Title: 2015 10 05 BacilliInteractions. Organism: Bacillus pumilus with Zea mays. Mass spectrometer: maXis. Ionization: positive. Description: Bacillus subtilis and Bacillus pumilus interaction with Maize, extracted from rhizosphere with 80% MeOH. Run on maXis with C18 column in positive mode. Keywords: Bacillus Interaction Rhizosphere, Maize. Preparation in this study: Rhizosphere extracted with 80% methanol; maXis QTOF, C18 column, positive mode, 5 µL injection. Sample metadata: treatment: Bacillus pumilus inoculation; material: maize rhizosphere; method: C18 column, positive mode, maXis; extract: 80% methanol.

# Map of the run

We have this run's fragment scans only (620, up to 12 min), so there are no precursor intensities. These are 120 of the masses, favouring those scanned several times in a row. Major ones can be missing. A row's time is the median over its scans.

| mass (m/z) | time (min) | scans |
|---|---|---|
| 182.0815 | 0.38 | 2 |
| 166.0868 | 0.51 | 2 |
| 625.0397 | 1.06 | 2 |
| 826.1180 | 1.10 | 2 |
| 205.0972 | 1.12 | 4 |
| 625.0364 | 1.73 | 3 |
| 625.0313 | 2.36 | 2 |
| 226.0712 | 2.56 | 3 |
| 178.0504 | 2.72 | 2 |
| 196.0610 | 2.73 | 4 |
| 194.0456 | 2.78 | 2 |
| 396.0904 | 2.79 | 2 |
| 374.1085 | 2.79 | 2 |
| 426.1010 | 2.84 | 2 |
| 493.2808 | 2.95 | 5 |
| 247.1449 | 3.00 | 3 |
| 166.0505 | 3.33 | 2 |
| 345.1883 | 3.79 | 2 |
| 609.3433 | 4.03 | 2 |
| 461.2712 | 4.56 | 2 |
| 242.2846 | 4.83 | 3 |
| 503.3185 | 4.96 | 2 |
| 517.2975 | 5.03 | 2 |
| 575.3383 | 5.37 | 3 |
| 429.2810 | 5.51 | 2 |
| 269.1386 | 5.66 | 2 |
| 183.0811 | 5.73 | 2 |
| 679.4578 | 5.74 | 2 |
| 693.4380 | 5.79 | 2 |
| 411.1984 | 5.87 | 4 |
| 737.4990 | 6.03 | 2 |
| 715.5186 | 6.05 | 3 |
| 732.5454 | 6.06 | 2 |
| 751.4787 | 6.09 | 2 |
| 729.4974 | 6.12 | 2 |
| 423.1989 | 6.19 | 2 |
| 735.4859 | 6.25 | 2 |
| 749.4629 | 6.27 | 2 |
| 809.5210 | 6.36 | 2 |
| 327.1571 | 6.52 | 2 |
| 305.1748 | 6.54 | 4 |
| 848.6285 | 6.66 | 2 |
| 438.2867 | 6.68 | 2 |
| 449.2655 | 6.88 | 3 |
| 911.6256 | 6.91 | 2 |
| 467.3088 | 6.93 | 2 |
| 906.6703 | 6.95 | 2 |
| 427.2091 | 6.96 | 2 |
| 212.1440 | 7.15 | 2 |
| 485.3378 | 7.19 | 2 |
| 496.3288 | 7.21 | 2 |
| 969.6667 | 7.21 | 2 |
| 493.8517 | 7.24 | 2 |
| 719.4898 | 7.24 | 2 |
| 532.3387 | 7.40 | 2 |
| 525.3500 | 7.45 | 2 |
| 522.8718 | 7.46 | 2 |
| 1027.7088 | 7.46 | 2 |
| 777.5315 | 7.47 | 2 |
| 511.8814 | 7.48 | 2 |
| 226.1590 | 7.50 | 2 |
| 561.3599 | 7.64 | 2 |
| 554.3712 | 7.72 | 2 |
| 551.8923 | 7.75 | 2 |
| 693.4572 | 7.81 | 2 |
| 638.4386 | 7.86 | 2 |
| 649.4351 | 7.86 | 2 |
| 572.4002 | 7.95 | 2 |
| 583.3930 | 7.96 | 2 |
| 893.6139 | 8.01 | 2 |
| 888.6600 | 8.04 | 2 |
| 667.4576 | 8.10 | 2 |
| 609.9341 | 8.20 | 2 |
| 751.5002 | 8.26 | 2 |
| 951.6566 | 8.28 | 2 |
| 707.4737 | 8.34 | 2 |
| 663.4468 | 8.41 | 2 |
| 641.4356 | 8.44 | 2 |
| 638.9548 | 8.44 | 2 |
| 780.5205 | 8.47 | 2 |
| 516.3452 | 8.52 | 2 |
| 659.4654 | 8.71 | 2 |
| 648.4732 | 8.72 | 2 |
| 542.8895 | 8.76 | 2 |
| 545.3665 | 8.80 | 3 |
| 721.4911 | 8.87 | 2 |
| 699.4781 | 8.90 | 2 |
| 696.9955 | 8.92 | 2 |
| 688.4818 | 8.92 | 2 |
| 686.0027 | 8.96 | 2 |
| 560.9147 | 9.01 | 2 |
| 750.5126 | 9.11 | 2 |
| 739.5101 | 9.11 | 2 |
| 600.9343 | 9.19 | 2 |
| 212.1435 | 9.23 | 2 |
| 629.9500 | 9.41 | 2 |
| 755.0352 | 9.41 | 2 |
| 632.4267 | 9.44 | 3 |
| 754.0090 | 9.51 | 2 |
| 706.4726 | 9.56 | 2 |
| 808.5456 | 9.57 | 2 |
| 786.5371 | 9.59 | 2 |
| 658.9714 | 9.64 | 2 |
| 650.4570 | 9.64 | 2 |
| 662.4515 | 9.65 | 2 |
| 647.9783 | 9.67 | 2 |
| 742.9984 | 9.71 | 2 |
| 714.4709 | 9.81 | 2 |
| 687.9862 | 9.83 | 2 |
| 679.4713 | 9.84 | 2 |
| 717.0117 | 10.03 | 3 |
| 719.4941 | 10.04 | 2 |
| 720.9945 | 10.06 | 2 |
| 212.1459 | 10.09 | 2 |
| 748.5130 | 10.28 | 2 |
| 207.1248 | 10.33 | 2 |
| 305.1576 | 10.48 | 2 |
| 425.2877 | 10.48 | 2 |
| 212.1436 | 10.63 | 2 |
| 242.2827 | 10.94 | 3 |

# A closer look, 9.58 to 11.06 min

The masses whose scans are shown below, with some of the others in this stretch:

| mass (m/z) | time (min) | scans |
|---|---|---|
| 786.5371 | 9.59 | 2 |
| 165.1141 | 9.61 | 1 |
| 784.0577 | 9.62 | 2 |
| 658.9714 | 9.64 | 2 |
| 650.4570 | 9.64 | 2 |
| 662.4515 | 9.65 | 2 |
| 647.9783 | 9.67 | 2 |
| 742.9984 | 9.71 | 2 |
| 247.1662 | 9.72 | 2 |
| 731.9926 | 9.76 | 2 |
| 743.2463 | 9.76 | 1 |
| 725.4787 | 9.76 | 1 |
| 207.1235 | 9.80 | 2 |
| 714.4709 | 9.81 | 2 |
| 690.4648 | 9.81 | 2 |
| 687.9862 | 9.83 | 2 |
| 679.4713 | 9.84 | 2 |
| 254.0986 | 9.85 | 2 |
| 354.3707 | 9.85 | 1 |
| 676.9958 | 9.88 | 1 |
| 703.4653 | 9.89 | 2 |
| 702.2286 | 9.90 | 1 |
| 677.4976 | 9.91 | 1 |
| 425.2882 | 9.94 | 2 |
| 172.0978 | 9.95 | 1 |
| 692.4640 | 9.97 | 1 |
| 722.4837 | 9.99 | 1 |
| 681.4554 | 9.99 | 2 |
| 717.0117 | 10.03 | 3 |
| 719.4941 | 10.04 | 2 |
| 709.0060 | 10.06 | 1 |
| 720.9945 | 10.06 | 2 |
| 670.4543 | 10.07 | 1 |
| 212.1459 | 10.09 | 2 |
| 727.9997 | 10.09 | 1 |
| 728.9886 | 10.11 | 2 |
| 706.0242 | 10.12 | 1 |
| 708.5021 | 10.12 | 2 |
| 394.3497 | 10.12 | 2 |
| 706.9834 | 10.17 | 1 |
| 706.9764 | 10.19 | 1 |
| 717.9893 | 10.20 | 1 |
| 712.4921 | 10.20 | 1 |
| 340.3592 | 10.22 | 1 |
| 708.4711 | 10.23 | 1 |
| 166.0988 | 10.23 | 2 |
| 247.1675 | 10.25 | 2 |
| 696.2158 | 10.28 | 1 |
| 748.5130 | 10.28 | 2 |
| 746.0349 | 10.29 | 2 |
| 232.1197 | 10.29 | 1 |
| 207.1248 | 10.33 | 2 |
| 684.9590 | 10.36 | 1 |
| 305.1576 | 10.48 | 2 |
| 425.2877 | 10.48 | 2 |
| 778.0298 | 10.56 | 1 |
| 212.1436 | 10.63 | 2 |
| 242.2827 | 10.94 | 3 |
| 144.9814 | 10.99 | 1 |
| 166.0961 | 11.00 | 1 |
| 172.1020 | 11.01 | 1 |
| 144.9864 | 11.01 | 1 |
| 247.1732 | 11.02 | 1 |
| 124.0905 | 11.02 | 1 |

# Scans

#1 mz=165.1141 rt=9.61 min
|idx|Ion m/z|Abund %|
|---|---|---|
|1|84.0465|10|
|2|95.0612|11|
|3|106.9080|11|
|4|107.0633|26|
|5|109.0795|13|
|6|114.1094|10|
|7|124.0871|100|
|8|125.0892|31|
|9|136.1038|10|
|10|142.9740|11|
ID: Tentative composition C8H13N4+. Confidence 0.66.
Fragment ions:
- 124.0871 = C6H10N3+ loss of C2H3N
- 95.0612 = C5H7N2+ loss of C3H6N2

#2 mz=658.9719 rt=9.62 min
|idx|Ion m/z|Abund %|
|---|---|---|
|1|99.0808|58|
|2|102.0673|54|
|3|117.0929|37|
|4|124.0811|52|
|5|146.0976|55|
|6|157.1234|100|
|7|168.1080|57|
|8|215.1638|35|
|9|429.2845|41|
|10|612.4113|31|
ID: Small ions: 157.1234 C9H17O2+, 146.0976 C10H12N+.

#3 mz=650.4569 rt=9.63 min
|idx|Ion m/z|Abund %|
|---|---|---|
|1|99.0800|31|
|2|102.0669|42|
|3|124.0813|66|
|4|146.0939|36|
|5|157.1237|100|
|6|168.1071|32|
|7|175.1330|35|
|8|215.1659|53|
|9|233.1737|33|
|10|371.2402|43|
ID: Small ions: 157.1237 C9H17O2+.

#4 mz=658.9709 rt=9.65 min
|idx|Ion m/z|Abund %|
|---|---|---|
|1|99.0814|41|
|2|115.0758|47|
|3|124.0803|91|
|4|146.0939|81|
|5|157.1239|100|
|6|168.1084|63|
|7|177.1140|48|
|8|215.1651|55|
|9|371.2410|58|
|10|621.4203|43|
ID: Small ions: 157.1239 C9H17O2+, 99.0814 C6H11O+.

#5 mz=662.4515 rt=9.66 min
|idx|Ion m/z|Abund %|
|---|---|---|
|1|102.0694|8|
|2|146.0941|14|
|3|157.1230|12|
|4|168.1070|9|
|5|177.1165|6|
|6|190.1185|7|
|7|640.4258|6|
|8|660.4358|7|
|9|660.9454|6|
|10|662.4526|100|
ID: Tentative composition C34H64NO11+. The call may need more than this one scan.

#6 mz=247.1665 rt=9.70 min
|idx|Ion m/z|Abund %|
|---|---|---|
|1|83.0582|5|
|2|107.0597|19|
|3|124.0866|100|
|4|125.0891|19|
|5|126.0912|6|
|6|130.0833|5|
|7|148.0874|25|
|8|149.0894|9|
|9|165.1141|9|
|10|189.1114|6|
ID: Tentative composition C11H23N2O4+. A better scan would help confirm this. Much of the strong signal is not assigned to this ion.

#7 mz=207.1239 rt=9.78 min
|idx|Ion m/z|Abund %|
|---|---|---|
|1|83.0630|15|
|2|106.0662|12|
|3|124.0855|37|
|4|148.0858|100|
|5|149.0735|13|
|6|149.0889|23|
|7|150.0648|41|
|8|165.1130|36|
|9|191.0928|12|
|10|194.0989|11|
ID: Tentative composition C10H15N4O+. The call may need more than this one scan.

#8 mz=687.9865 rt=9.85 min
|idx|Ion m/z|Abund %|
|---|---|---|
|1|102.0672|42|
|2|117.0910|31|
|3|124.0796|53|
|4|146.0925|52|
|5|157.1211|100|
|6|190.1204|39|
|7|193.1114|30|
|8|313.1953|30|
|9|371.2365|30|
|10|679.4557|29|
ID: Not annotated.

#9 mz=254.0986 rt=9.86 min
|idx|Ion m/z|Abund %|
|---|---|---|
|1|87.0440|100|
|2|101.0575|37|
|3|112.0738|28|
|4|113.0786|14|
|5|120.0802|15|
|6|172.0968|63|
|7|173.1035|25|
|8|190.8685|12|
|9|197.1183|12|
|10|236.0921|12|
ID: Small ions: 87.0440 C4H7O2+.

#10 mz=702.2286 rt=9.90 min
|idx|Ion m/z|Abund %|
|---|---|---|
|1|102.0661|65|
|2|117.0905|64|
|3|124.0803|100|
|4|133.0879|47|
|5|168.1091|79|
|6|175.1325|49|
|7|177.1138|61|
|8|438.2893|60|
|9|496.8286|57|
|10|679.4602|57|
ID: No confident match or formula.

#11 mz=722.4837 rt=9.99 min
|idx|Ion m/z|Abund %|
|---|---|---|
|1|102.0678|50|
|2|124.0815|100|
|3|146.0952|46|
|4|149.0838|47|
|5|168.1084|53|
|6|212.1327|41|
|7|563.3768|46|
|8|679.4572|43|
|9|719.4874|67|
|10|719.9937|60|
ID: Unknown.

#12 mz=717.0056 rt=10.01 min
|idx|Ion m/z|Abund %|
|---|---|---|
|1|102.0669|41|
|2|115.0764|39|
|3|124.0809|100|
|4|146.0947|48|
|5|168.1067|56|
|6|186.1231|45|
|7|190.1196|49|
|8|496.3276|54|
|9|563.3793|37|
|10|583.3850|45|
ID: Small ions: 115.0764 C6H11O2+.

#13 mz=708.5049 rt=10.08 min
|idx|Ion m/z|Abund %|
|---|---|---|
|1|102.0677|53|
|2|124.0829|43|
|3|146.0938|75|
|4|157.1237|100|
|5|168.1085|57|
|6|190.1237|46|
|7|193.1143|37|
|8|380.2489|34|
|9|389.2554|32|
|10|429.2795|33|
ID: Small ions: 157.1237 C9H17O2+.

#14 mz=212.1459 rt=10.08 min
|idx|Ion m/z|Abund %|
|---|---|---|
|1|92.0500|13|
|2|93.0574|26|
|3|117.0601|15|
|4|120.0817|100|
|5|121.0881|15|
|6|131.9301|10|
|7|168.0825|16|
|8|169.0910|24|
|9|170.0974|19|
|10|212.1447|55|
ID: Small ions: 170.0974 C12H12N+, 120.0817 C8H10N+. Commonly read as 120.0817 (phenylalanine immonium), though other structures fit. Ranked ion formulas (unconfirmed): C12H22NS+, score 0.19.

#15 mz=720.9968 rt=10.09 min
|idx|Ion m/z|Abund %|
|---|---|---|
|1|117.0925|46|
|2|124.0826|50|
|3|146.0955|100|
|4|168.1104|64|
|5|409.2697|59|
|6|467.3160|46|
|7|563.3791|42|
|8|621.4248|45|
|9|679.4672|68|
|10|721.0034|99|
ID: Small ions: 117.0925 C6H13O2+.

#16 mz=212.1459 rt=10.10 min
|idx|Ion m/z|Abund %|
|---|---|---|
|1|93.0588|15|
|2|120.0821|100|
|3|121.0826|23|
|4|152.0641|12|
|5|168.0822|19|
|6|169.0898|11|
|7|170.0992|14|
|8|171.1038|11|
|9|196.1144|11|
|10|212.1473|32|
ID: Precursor loses C3H6 to 170.0992. Small ions: 120.0821 C8H10N+. Commonly read as 120.0821 (phenylalanine immonium), though other structures fit. Ranked ion formulas (unconfirmed): C12H22NS+, score 0.17.

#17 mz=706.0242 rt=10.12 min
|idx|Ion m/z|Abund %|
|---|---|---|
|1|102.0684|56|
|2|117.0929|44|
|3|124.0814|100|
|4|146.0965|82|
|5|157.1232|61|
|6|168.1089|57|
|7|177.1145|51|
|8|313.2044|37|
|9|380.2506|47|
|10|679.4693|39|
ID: Small ions: 157.1232 C9H17O2+, 146.0965 C10H12N+.

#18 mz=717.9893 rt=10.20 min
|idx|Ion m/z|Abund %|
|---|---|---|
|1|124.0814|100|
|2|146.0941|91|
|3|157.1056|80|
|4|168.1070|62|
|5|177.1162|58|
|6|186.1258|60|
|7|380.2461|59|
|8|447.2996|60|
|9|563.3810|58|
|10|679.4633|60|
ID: Unknown.

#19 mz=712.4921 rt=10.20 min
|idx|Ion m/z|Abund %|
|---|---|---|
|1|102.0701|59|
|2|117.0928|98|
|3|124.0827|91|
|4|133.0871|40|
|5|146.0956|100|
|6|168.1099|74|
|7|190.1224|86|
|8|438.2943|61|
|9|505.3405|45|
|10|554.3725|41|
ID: Unknown.

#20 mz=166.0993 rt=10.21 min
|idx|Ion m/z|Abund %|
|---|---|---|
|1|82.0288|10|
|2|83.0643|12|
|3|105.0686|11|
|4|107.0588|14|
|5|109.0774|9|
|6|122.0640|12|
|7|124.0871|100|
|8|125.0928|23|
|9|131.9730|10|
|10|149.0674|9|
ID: Small ions: 109.0774 C6H9N2+, 82.0288 C4H4NO+.

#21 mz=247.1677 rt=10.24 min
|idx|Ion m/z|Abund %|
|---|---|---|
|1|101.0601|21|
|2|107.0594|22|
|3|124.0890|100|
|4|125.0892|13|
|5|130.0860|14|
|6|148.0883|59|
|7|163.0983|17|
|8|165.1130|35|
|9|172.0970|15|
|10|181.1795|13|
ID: Tentative composition C16H23O2+. A better scan would help confirm this. Confidence 0.85.
Fragment ions:
- 101.0601 = C5H9O2+

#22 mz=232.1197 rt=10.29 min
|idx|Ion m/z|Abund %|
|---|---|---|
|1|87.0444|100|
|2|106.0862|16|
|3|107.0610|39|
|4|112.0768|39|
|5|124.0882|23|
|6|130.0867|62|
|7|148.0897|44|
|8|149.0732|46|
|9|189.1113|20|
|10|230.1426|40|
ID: Tentative composition C10H18NO5+. The call may need more than this one scan.

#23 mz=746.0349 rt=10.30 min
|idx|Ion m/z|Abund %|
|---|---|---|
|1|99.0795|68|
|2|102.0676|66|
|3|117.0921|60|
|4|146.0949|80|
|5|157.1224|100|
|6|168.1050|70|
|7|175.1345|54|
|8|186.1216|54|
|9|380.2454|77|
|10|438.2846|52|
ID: Small ions: 117.0921 C6H13O2+.

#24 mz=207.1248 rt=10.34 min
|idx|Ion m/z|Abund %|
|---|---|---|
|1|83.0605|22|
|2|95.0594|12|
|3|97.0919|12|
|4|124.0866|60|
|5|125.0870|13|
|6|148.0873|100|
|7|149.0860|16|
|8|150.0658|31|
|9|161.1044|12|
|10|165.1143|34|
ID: Tentative composition C10H15N4O+. Confidence 0.53.
Fragment ions:
- 165.1143 = C8H13N4+ loss of C2H2O
- 150.0658 = C7H8N3O+ loss of C3H7N
- 148.0873 = C8H10N3+ loss of C2H5NO
- 124.0866 = C6H10N3+ loss of C4H5NO
- 95.0594 = C5H7N2+
- 83.0605 = C4H7N2+

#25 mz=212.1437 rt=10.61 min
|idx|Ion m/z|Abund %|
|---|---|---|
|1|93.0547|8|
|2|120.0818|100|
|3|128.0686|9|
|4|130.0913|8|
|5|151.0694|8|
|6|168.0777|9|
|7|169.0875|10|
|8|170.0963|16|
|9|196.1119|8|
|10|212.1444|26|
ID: C15H18N+; most likely C15H17N as [M+H]+. No structure assigned. Confidence 0.97.
Fragment ions:
- 212.1444 = C15H18N+ (precursor)
- 196.1119 = C14H14N+ loss of CH4
- 170.0963 = C12H12N+ loss of C3H6
- 120.0818 = C8H10N+ loss of C7H8
Possible structures for C15H17N [M+H]+ (probability):
- N-phenyl-4-propan-2-ylaniline, CC(C)c1ccc(Nc2ccccc2)cc1 (0.22)
- not listed (0.78)

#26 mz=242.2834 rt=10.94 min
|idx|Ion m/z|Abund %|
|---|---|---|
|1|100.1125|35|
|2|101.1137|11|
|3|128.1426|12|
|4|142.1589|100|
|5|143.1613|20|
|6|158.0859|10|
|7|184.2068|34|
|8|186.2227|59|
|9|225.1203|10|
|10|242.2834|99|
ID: Ion formula C16H36N+; adduct and structure open. Confidence 0.99. Class: Organonitrogen compounds.
Fragment ions:
- 242.2834 = C16H36N+ (precursor)
- 186.2227 = C12H28N+ loss of C4H8
- 184.2068 = C12H26N+ loss of C4H10
- 142.1589 = C9H20N+
- 128.1426 = C8H18N+
- 100.1125 = C6H14N+

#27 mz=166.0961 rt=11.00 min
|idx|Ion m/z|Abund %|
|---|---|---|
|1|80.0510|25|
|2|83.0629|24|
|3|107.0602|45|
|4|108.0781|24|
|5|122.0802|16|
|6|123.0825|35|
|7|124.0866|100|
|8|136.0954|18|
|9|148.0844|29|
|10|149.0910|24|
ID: Tentative composition C8H12N3O+. A better scan would help confirm this. Much of the strong signal is not assigned to this ion.

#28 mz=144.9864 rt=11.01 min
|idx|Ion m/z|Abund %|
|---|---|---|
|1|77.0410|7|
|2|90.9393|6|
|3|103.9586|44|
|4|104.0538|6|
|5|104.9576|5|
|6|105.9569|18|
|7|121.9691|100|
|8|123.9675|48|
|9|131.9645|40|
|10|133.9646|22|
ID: Likely inorganic or metal-containing ion. Confidence 0.80.

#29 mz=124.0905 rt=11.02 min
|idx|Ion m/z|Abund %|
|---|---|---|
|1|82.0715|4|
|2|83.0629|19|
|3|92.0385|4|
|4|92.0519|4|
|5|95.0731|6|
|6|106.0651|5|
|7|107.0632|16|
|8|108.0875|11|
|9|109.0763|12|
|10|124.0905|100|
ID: Precursor loses NH3 to 107.0632.

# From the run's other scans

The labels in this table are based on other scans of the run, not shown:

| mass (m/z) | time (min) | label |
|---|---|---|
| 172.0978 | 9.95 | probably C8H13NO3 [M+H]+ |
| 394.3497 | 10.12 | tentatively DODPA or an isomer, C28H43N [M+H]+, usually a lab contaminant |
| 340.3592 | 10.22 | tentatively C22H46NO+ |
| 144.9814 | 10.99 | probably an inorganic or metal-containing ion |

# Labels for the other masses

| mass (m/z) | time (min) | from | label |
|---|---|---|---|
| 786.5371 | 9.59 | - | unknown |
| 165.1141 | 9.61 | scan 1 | tentatively C8H13N4+ |
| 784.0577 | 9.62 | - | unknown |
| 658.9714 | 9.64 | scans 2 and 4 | unknown |
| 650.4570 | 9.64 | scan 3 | unknown |
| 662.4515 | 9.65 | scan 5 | tentatively C34H64NO11+ |
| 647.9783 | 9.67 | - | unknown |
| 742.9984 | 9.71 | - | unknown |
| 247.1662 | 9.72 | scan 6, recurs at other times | tentatively C11H23N2O4+ (the spectrum may be mixed) (perhaps background, or a peak's tail) |
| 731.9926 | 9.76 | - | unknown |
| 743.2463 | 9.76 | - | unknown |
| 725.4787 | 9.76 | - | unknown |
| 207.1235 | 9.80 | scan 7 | tentatively C10H15N4O+ |
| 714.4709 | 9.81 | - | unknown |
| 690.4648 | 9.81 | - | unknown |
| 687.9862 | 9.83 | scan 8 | unknown |
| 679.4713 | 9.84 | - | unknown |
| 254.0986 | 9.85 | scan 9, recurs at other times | unknown (perhaps background, or a peak's tail) |
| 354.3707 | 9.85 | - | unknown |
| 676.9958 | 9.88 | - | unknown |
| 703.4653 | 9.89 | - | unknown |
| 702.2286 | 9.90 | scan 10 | unknown |
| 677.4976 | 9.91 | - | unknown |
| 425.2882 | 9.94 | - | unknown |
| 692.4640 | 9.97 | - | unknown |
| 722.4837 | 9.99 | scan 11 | unknown |
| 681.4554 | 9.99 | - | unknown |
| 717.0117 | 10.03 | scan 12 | unknown |
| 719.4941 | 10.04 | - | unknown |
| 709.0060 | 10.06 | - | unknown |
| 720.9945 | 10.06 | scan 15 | unknown |
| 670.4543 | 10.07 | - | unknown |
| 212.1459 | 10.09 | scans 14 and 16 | unknown |
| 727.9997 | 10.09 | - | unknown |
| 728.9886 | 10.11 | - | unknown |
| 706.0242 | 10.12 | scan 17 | unknown |
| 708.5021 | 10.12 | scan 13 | unknown |
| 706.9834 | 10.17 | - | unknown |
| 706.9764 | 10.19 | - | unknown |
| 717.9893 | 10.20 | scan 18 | unknown |
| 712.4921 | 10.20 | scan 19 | unknown |
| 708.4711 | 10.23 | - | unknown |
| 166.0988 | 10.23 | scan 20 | unknown |
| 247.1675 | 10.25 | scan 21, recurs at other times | tentatively C16H23O2+ (perhaps background, or a peak's tail) |
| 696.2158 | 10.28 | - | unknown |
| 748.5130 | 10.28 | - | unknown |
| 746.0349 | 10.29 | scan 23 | unknown |
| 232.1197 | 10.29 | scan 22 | tentatively C10H18NO5+ |
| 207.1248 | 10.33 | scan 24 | tentatively C10H15N4O+ |
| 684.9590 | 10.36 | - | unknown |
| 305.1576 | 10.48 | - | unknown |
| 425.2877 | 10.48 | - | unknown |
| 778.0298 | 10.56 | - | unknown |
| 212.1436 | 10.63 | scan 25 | probably C15H17N [M+H]+ |
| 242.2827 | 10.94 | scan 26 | C16H36N+ |
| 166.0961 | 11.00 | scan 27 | tentatively C8H12N3O+ (the spectrum may be mixed) |
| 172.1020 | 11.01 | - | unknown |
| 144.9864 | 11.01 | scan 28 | probably an inorganic or metal-containing ion |
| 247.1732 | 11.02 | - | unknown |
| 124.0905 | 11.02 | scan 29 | unknown |